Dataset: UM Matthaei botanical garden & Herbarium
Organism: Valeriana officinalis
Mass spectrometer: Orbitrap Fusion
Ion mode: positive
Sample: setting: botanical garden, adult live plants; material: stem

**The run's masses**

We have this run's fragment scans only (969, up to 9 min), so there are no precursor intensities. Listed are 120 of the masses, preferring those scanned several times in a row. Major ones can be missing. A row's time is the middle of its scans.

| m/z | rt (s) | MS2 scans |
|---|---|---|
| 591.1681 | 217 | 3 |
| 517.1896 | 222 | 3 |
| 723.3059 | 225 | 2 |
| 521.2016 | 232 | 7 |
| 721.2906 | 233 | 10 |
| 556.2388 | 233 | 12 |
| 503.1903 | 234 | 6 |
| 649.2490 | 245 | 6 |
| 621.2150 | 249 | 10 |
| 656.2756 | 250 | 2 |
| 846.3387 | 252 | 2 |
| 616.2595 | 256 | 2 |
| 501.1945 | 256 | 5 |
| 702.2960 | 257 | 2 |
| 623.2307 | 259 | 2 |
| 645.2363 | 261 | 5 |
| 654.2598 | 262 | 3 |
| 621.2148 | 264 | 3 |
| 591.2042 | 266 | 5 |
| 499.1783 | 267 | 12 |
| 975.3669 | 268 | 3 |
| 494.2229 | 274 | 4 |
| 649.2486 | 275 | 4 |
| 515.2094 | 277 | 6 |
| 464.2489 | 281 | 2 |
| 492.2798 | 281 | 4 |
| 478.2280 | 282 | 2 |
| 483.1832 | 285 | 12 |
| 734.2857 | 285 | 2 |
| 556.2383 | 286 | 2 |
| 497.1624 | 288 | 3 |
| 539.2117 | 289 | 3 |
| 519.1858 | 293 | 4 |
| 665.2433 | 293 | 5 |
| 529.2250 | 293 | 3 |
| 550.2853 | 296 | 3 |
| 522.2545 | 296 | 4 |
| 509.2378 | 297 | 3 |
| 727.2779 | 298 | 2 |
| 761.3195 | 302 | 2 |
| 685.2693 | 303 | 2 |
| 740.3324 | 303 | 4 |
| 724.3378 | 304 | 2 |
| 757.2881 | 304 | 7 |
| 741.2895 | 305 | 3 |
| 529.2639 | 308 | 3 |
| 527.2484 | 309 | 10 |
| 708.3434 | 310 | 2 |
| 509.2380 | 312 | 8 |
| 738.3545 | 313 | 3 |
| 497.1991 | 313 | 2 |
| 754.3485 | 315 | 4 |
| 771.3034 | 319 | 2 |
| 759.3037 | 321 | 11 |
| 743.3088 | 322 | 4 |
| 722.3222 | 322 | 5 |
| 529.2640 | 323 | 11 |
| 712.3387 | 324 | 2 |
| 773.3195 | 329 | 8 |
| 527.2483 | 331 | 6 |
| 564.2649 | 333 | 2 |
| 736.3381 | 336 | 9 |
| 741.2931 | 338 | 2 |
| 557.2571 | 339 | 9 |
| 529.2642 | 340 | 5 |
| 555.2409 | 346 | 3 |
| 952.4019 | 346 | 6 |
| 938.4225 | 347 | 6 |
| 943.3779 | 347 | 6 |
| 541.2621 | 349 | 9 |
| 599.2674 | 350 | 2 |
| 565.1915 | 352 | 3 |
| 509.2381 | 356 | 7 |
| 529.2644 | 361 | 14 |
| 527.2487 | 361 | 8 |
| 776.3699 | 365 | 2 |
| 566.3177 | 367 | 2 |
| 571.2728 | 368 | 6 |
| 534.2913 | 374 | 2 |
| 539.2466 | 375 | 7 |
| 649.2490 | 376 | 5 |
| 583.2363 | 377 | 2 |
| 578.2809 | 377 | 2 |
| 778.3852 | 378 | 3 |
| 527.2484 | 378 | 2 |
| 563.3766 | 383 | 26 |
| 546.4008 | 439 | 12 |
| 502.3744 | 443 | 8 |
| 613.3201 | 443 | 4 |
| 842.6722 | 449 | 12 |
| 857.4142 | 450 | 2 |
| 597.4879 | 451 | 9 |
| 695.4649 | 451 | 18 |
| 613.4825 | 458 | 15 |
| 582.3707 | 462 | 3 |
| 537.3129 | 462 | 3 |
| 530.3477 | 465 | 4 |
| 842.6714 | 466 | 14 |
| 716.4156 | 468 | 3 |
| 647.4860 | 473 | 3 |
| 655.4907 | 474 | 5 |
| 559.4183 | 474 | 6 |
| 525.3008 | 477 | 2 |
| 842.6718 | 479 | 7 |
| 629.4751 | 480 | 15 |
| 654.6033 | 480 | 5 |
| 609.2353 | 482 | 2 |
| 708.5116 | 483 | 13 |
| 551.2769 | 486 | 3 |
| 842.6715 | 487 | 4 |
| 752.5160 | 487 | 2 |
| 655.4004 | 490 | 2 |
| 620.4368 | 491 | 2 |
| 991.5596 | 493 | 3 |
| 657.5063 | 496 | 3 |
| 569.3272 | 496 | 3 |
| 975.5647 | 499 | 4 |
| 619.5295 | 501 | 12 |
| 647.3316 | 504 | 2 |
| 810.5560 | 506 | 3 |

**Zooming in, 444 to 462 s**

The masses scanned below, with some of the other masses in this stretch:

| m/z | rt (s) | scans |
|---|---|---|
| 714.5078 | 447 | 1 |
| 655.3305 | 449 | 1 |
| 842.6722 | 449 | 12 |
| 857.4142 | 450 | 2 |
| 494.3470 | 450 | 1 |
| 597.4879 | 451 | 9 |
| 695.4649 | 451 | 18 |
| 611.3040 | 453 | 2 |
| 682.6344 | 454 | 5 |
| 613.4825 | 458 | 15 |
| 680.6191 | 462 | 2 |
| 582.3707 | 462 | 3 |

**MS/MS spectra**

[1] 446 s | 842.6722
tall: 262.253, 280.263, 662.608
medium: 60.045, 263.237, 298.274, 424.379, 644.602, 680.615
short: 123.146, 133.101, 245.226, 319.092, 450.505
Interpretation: Tentatively the lipid HexCer 42:2;O4 (C48H91NO10, [M+H]+). Estimated probability 0.69.
Peaks:
662.608 C42H80NO4+ (loss of C6H12O6)
450.505 C31H64N+
424.379 C26H50NO3+
298.274 C18H36NO2+
280.263 C18H34NO+
263.237 C18H31O+
262.253 C18H32N+
245.226 C18H29+
133.101 C10H13+
60.045 C2H6NO+

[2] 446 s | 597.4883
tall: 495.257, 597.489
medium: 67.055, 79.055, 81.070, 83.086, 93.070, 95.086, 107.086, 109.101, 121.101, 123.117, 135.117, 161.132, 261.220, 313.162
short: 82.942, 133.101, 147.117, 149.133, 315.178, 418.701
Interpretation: The ion is C39H65O4+. Estimated probability 0.98. Class: Glycerolipids. This scan alone may not settle the call.
Peaks:
597.489 C39H65O4+ precursor
261.220 C18H29O+
161.132 C12H17+
149.133 C11H17+
147.117 C11H15+
135.117 C10H15+
133.101 C10H13+
123.117 C9H15+
121.101 C9H13+
109.101 C8H13+
107.086 C8H11+
95.086 C7H11+
93.070 C7H9+
83.086 C6H11+
81.070 C6H9+
79.055 C6H7+
67.055 C5H7+

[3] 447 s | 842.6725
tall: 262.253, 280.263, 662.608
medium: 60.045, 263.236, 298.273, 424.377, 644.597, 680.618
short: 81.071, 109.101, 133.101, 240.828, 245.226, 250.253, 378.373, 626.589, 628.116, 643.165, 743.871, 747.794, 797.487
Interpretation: Tentatively the lipid HexCer 42:2;O4 (C48H91NO10, [M+H]+). Estimated probability 0.69.
Peaks:
680.618 C42H82NO5+ (loss of C6H10O5)
662.608 C42H80NO4+ (loss of C6H12O6)
644.597 C42H78NO3+ (loss of C6H14O7)
424.377 C26H50NO3+
378.373 C25H48NO+
298.273 C18H36NO2+
280.263 C18H34NO+
263.236 C18H31O+
262.253 C18H32N+
250.253 C17H32N+
245.226 C18H29+
133.101 C10H13+
109.101 C8H13+
81.071 C6H9+
60.045 C2H6NO+

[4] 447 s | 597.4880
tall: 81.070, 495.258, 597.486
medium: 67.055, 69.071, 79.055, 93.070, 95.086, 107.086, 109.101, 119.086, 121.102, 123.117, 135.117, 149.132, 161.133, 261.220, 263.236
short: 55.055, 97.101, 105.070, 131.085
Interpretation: Best ion formula, uncertain: C39H65O4+.
Peaks:
597.486 C39H65O4+ precursor
263.236 C18H31O+
261.220 C18H29O+
161.133 C12H17+
149.132 C11H17+
135.117 C10H15+
131.085 C10H11+
123.117 C9H15+
121.102 C9H13+
119.086 C9H11+
109.101 C8H13+
107.086 C8H11+
105.070 C8H9+
97.101 C7H13+
95.086 C7H11+
93.070 C7H9+
81.070 C6H9+
79.055 C6H7+
69.071 C5H9+
67.055 C5H7+
55.055 C4H7+

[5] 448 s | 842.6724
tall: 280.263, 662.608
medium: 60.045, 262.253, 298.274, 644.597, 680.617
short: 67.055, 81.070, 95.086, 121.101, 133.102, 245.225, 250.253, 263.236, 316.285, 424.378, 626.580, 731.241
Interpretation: Probably HexCer 42:2;O4, C48H91NO10, as [M+H]+. Estimated probability 0.70.
Peaks:
680.617 C42H82NO5+ (loss of C6H10O5)
662.608 C42H80NO4+ (loss of C6H12O6)
644.597 C42H78NO3+ (loss of C6H14O7)
424.378 C26H50NO3+
316.285 C18H38NO3+
298.274 C18H36NO2+
280.263 C18H34NO+
263.236 C18H31O+
262.253 C18H32N+
60.045 C2H6NO+

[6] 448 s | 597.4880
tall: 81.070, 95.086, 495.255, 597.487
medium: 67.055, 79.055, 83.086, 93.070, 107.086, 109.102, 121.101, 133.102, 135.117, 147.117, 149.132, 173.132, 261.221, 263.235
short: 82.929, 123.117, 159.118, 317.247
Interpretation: By mass alone: 173.132 C13H17+, 149.132 C11H17+, 147.117 C11H15+, 135.117 C10H15+, 133.102 C10H13+, 123.117 C9H15+, 121.101 C9H13+, 109.102 C8H13+, 107.086 C8H11+, 95.086 C7H11+, 93.070 C7H9+, 83.086 C6H11+, 81.070 C6H9+, 79.055 C6H7+, 67.055 C5H7+. Formula: undetermined. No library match.

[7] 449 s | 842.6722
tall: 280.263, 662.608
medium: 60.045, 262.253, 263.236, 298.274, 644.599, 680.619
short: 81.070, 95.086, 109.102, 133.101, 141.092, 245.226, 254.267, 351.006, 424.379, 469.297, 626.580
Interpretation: Tentatively the lipid HexCer 42:2;O4 (C48H91NO10, [M+H]+). Estimated probability 0.70.
Peaks:
680.619 C42H82NO5+ (loss of C6H10O5)
662.608 C42H80NO4+ (loss of C6H12O6)
644.599 C42H78NO3+ (loss of C6H14O7)
298.274 C18H36NO2+
280.263 C18H34NO+
263.236 C18H31O+
262.253 C18H32N+
245.226 C18H29+
133.101 C10H13+
109.102 C8H13+
95.086 C7H11+
60.045 C2H6NO+

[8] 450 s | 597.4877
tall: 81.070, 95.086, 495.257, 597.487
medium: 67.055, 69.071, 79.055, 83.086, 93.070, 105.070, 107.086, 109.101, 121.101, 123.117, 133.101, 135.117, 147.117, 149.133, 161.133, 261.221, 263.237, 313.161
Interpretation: By mass alone: 161.133 C12H17+, 149.133 C11H17+, 147.117 C11H15+, 135.117 C10H15+, 133.101 C10H13+, 123.117 C9H15+, 121.101 C9H13+, 109.101 C8H13+, 107.086 C8H11+, 105.070 C8H9+, 95.086 C7H11+, 93.070 C7H9+, 83.086 C6H11+, 81.070 C6H9+, 79.055 C6H7+, 69.071 C5H9+, 67.055 C5H7+. Formula: undetermined. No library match.

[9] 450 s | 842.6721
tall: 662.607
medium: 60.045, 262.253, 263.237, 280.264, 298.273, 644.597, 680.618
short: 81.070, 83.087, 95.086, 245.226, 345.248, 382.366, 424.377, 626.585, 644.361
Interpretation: Tentatively the lipid HexCer 42:2;O4 (C48H91NO10, [M+H]+). Estimated probability 0.70.
Peaks:
680.618 C42H82NO5+ (loss of C6H10O5)
662.607 C42H80NO4+ (loss of C6H12O6)
644.597 C42H78NO3+ (loss of C6H14O7)
424.377 C26H50NO3+
298.273 C18H36NO2+
280.264 C18H34NO+
263.237 C18H31O+
262.253 C18H32N+
245.226 C18H29+
95.086 C7H11+
81.070 C6H9+
60.045 C2H6NO+

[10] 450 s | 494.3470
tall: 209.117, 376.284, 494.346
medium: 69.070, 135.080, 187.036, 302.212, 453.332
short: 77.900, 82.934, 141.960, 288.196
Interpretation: Best ion formula, uncertain: C28H48NO6+. Estimated probability 0.73.
Peaks:
494.346 C28H48NO6+ precursor
376.284 C23H38NO3+ (loss of C5H10O3)
302.212 C19H28NO2+ (loss of C9H20O4)
288.196 C18H26NO2+
209.117 C12H17O3+
135.080 C9H11O+
69.070 C5H9+

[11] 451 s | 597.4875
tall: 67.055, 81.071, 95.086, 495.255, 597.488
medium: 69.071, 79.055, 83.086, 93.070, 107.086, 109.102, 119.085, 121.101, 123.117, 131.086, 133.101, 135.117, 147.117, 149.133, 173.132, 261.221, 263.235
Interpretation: By mass alone: 173.132 C13H17+, 149.133 C11H17+, 147.117 C11H15+, 135.117 C10H15+, 133.101 C10H13+, 131.086 C10H11+, 123.117 C9H15+, 121.101 C9H13+, 119.085 C9H11+, 109.102 C8H13+, 107.086 C8H11+, 95.086 C7H11+, 93.070 C7H9+, 83.086 C6H11+, 81.071 C6H9+, 79.055 C6H7+, 69.071 C5H9+, 67.055 C5H7+. Formula: undetermined. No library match.

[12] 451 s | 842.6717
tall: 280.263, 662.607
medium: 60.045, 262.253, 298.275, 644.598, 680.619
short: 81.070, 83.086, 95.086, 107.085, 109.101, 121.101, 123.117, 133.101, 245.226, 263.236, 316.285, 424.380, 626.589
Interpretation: Probably HexCer 42:2;O4, C48H91NO10, as [M+H]+. Estimated probability 0.71.
Peaks:
680.619 C42H82NO5+ (loss of C6H10O5)
662.607 C42H80NO4+ (loss of C6H12O6)
644.598 C42H78NO3+ (loss of C6H14O7)
424.380 C26H50NO3+
298.275 C18H36NO2+
280.263 C18H34NO+
262.253 C18H32N+
133.101 C10H13+
123.117 C9H15+
95.086 C7H11+
81.070 C6H9+
60.045 C2H6NO+

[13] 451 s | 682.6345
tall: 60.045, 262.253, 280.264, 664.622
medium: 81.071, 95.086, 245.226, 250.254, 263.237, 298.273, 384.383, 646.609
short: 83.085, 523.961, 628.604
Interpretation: Likely formula C42H83NO5 ([M+H]+, ion C42H84NO5+). Estimated probability 0.95.
Peaks:
664.622 C42H82NO4+ (loss of H2O)
628.604 C42H78NO2+ (loss of 3 H2O)
384.383 C24H50NO2+
298.273 C18H36NO2+
280.264 C18H34NO+
263.237 C18H31O+
262.253 C18H32N+
250.254 C17H32N+
245.226 C18H29+
95.086 C7H11+
83.085 C6H11+
81.071 C6H9+
60.045 C2H6NO+

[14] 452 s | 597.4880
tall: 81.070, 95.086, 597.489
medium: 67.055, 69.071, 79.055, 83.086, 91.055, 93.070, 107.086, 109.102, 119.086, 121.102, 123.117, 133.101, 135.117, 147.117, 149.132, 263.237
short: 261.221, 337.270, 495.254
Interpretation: Best ion formula, uncertain: C39H65O4+.
Peaks:
597.489 C39H65O4+ precursor
263.237 C18H31O+
261.221 C18H29O+
149.132 C11H17+
147.117 C11H15+
135.117 C10H15+
133.101 C10H13+
123.117 C9H15+
121.102 C9H13+
119.086 C9H11+
109.102 C8H13+
107.086 C8H11+
95.086 C7H11+
93.070 C7H9+
91.055 C7H7+
83.086 C6H11+
81.070 C6H9+
79.055 C6H7+
69.071 C5H9+
67.055 C5H7+

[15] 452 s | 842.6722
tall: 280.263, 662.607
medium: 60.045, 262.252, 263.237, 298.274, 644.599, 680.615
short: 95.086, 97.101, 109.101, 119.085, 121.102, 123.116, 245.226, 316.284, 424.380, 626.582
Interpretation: Probably HexCer 42:2;O4, C48H91NO10, as [M+H]+. Estimated probability 0.70.
Peaks:
662.607 C42H80NO4+ (loss of C6H12O6)
644.599 C42H78NO3+ (loss of C6H14O7)
424.380 C26H50NO3+
316.284 C18H38NO3+
298.274 C18H36NO2+
280.263 C18H34NO+
263.237 C18H31O+
262.252 C18H32N+
245.226 C18H29+
121.102 C9H13+
109.101 C8H13+
95.086 C7H11+
60.045 C2H6NO+

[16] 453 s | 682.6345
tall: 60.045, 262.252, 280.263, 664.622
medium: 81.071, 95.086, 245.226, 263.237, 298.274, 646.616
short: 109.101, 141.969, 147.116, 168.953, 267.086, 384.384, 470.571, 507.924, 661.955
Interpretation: Likely formula C42H83NO5 ([M+H]+, ion C42H84NO5+). Estimated probability 0.94.
Peaks:
664.622 C42H82NO4+ (loss of H2O)
646.616 C42H80NO3+ (loss of 2 H2O)
384.384 C24H50NO2+
298.274 C18H36NO2+
280.263 C18H34NO+
263.237 C18H31O+
262.252 C18H32N+
245.226 C18H29+
109.101 C8H13+
95.086 C7H11+
81.071 C6H9+
60.045 C2H6NO+

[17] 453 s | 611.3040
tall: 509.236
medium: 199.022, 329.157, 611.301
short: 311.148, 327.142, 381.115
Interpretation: Likely formula C29H48O12 ([M+Na]+, ion C29H48NaO12+). Estimated probability 0.95. Class: Prenol lipids.
Peaks:
611.301 C29H48NaO12+ precursor
509.236 C24H38NaO10+ (loss of C5H10O2)
381.115 C16H22NaO9+
329.157 C14H26NaO7+
199.022 C6H8NaO6+

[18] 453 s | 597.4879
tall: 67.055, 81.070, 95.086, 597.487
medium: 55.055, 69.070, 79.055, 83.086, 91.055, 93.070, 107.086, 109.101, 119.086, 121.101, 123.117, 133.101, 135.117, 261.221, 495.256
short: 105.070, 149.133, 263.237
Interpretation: Best ion formula, uncertain: C39H65O4+.
Peaks:
597.487 C39H65O4+ precursor
263.237 C18H31O+
261.221 C18H29O+
149.133 C11H17+
135.117 C10H15+
133.101 C10H13+
123.117 C9H15+
121.101 C9H13+
119.086 C9H11+
109.101 C8H13+
107.086 C8H11+
105.070 C8H9+
95.086 C7H11+
93.070 C7H9+
91.055 C7H7+
83.086 C6H11+
81.070 C6H9+
79.055 C6H7+
69.070 C5H9+
67.055 C5H7+
55.055 C4H7+

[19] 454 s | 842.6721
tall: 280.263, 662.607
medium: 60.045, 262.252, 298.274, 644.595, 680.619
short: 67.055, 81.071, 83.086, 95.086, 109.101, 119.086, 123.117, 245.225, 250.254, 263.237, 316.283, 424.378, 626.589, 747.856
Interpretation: Probably HexCer 42:2;O4, C48H91NO10, as [M+H]+. Estimated probability 0.70.
Peaks:
680.619 C42H82NO5+ (loss of C6H10O5)
662.607 C42H80NO4+ (loss of C6H12O6)
424.378 C26H50NO3+
298.274 C18H36NO2+
280.263 C18H34NO+
263.237 C18H31O+
262.252 C18H32N+
245.225 C18H29+
123.117 C9H15+
95.086 C7H11+
83.086 C6H11+
60.045 C2H6NO+

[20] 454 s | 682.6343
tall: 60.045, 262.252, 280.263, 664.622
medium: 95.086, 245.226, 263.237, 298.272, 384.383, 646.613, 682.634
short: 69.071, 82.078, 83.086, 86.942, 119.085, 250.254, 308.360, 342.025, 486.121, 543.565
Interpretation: Likely formula C42H83NO5 ([M+H]+, ion C42H84NO5+). Estimated probability 0.94.
Peaks:
682.634 C42H84NO5+ precursor
664.622 C42H82NO4+ (loss of H2O)
646.613 C42H80NO3+ (loss of 2 H2O)
384.383 C24H50NO2+
280.263 C18H34NO+
263.237 C18H31O+
262.252 C18H32N+
250.254 C17H32N+
245.226 C18H29+
119.085 C9H11+
95.086 C7H11+
83.086 C6H11+
69.071 C5H9+
60.045 C2H6NO+

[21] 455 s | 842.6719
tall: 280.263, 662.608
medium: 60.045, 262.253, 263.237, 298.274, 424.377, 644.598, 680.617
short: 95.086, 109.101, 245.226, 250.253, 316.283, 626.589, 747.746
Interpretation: Tentatively the lipid HexCer 42:2;O4 (C48H91NO10, [M+H]+). Estimated probability 0.70.
Peaks:
680.617 C42H82NO5+ (loss of C6H10O5)
662.608 C42H80NO4+ (loss of C6H12O6)
644.598 C42H78NO3+ (loss of C6H14O7)
424.377 C26H50NO3+
316.283 C18H38NO3+
298.274 C18H36NO2+
280.263 C18H34NO+
263.237 C18H31O+
262.253 C18H32N+
245.226 C18H29+
95.086 C7H11+
60.045 C2H6NO+

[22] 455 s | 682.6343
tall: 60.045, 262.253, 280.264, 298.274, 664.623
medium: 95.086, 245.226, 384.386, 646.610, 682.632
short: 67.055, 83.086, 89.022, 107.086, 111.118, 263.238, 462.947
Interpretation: Likely formula C42H83NO5 ([M+H]+, ion C42H84NO5+). Estimated probability 0.95.
Peaks:
682.632 C42H84NO5+ precursor
664.623 C42H82NO4+ (loss of H2O)
298.274 C18H36NO2+
280.264 C18H34NO+
263.238 C18H31O+
262.253 C18H32N+
245.226 C18H29+
111.118 C8H15+
107.086 C8H11+
95.086 C7H11+
83.086 C6H11+
67.055 C5H7+
60.045 C2H6NO+

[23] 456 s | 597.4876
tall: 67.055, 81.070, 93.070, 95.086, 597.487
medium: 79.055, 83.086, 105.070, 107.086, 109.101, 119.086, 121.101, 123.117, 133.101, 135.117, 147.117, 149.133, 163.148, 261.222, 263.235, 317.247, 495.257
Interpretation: Best ion formula, uncertain: C39H65O4+.
Peaks:
597.487 C39H65O4+ precursor
317.247 C21H33O2+
261.222 C18H29O+
163.148 C12H19+
149.133 C11H17+
147.117 C11H15+
135.117 C10H15+
133.101 C10H13+
123.117 C9H15+
121.101 C9H13+
119.086 C9H11+
109.101 C8H13+
107.086 C8H11+
105.070 C8H9+
95.086 C7H11+
93.070 C7H9+
83.086 C6H11+
81.070 C6H9+
79.055 C6H7+
67.055 C5H7+

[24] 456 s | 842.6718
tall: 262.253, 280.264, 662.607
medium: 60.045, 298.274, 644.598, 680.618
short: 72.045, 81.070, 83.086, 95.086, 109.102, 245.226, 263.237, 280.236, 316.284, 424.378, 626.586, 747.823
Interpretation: Tentatively the lipid HexCer 42:2;O4 (C48H91NO10, [M+H]+). Estimated probability 0.70.
Peaks:
680.618 C42H82NO5+ (loss of C6H10O5)
662.607 C42H80NO4+ (loss of C6H12O6)
644.598 C42H78NO3+ (loss of C6H14O7)
424.378 C26H50NO3+
316.284 C18H38NO3+
298.274 C18H36NO2+
280.264 C18H34NO+
263.237 C18H31O+
262.253 C18H32N+
245.226 C18H29+
95.086 C7H11+
81.070 C6H9+
60.045 C2H6NO+

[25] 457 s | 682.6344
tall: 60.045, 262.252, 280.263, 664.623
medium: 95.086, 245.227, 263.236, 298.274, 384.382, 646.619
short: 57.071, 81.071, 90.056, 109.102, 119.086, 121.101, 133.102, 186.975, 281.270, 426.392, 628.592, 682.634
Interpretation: Likely formula C42H83NO5 ([M+H]+, ion C42H84NO5+). Estimated probability 0.96.
Peaks:
682.634 C42H84NO5+ precursor
664.623 C42H82NO4+ (loss of H2O)
384.382 C24H50NO2+
298.274 C18H36NO2+
280.263 C18H34NO+
262.252 C18H32N+
245.227 C18H29+
121.101 C9H13+
119.086 C9H11+
109.102 C8H13+
95.086 C7H11+
90.056 C3H8NO2+
81.071 C6H9+
60.045 C2H6NO+
57.071 C4H9+

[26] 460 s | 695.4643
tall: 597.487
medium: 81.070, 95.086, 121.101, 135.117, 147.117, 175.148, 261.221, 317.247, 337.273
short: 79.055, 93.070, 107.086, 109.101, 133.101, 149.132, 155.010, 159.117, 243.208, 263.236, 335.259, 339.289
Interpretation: Likely formula C39H67O8P ([M+H]+, ion C39H68O8P+). Estimated probability 0.96. Class: Glycerophospholipids.
Peaks:
597.487 C39H65O4+ (loss of H3PO4)
339.289 C21H39O3+
337.273 C21H37O3+
335.259 C21H35O3+
317.247 C21H33O2+
263.236 C18H31O+
261.221 C18H29O+
175.148 C13H19+
159.117 C12H15+
155.010 C3H8O5P+
149.132 C11H17+
147.117 C11H15+
135.117 C10H15+
133.101 C10H13+
121.101 C9H13+
109.101 C8H13+
107.086 C8H11+
95.086 C7H11+
93.070 C7H9+
81.070 C6H9+
79.055 C6H7+

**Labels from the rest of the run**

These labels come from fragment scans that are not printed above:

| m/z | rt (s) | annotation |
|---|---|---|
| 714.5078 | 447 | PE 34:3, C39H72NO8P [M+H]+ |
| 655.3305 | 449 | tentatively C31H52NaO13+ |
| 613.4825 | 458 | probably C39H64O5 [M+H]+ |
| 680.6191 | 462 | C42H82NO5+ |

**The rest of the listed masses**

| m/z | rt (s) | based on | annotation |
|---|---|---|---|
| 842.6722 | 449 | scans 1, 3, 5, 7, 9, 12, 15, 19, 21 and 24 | likely HexCer 42:2;O4, C48H91NO10 [M+H]+ |
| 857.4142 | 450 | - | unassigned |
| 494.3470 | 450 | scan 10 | tentatively C28H48NO6+ |
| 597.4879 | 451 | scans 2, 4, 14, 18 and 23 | probably C39H65O4+ |
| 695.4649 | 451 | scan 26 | probably C39H67O8P [M+H]+ |
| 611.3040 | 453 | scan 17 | probably C29H48O12 [M+Na]+ |
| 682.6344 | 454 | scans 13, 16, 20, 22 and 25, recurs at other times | probably C42H83NO5 [M+H]+ (perhaps background, or a peak's tail) |
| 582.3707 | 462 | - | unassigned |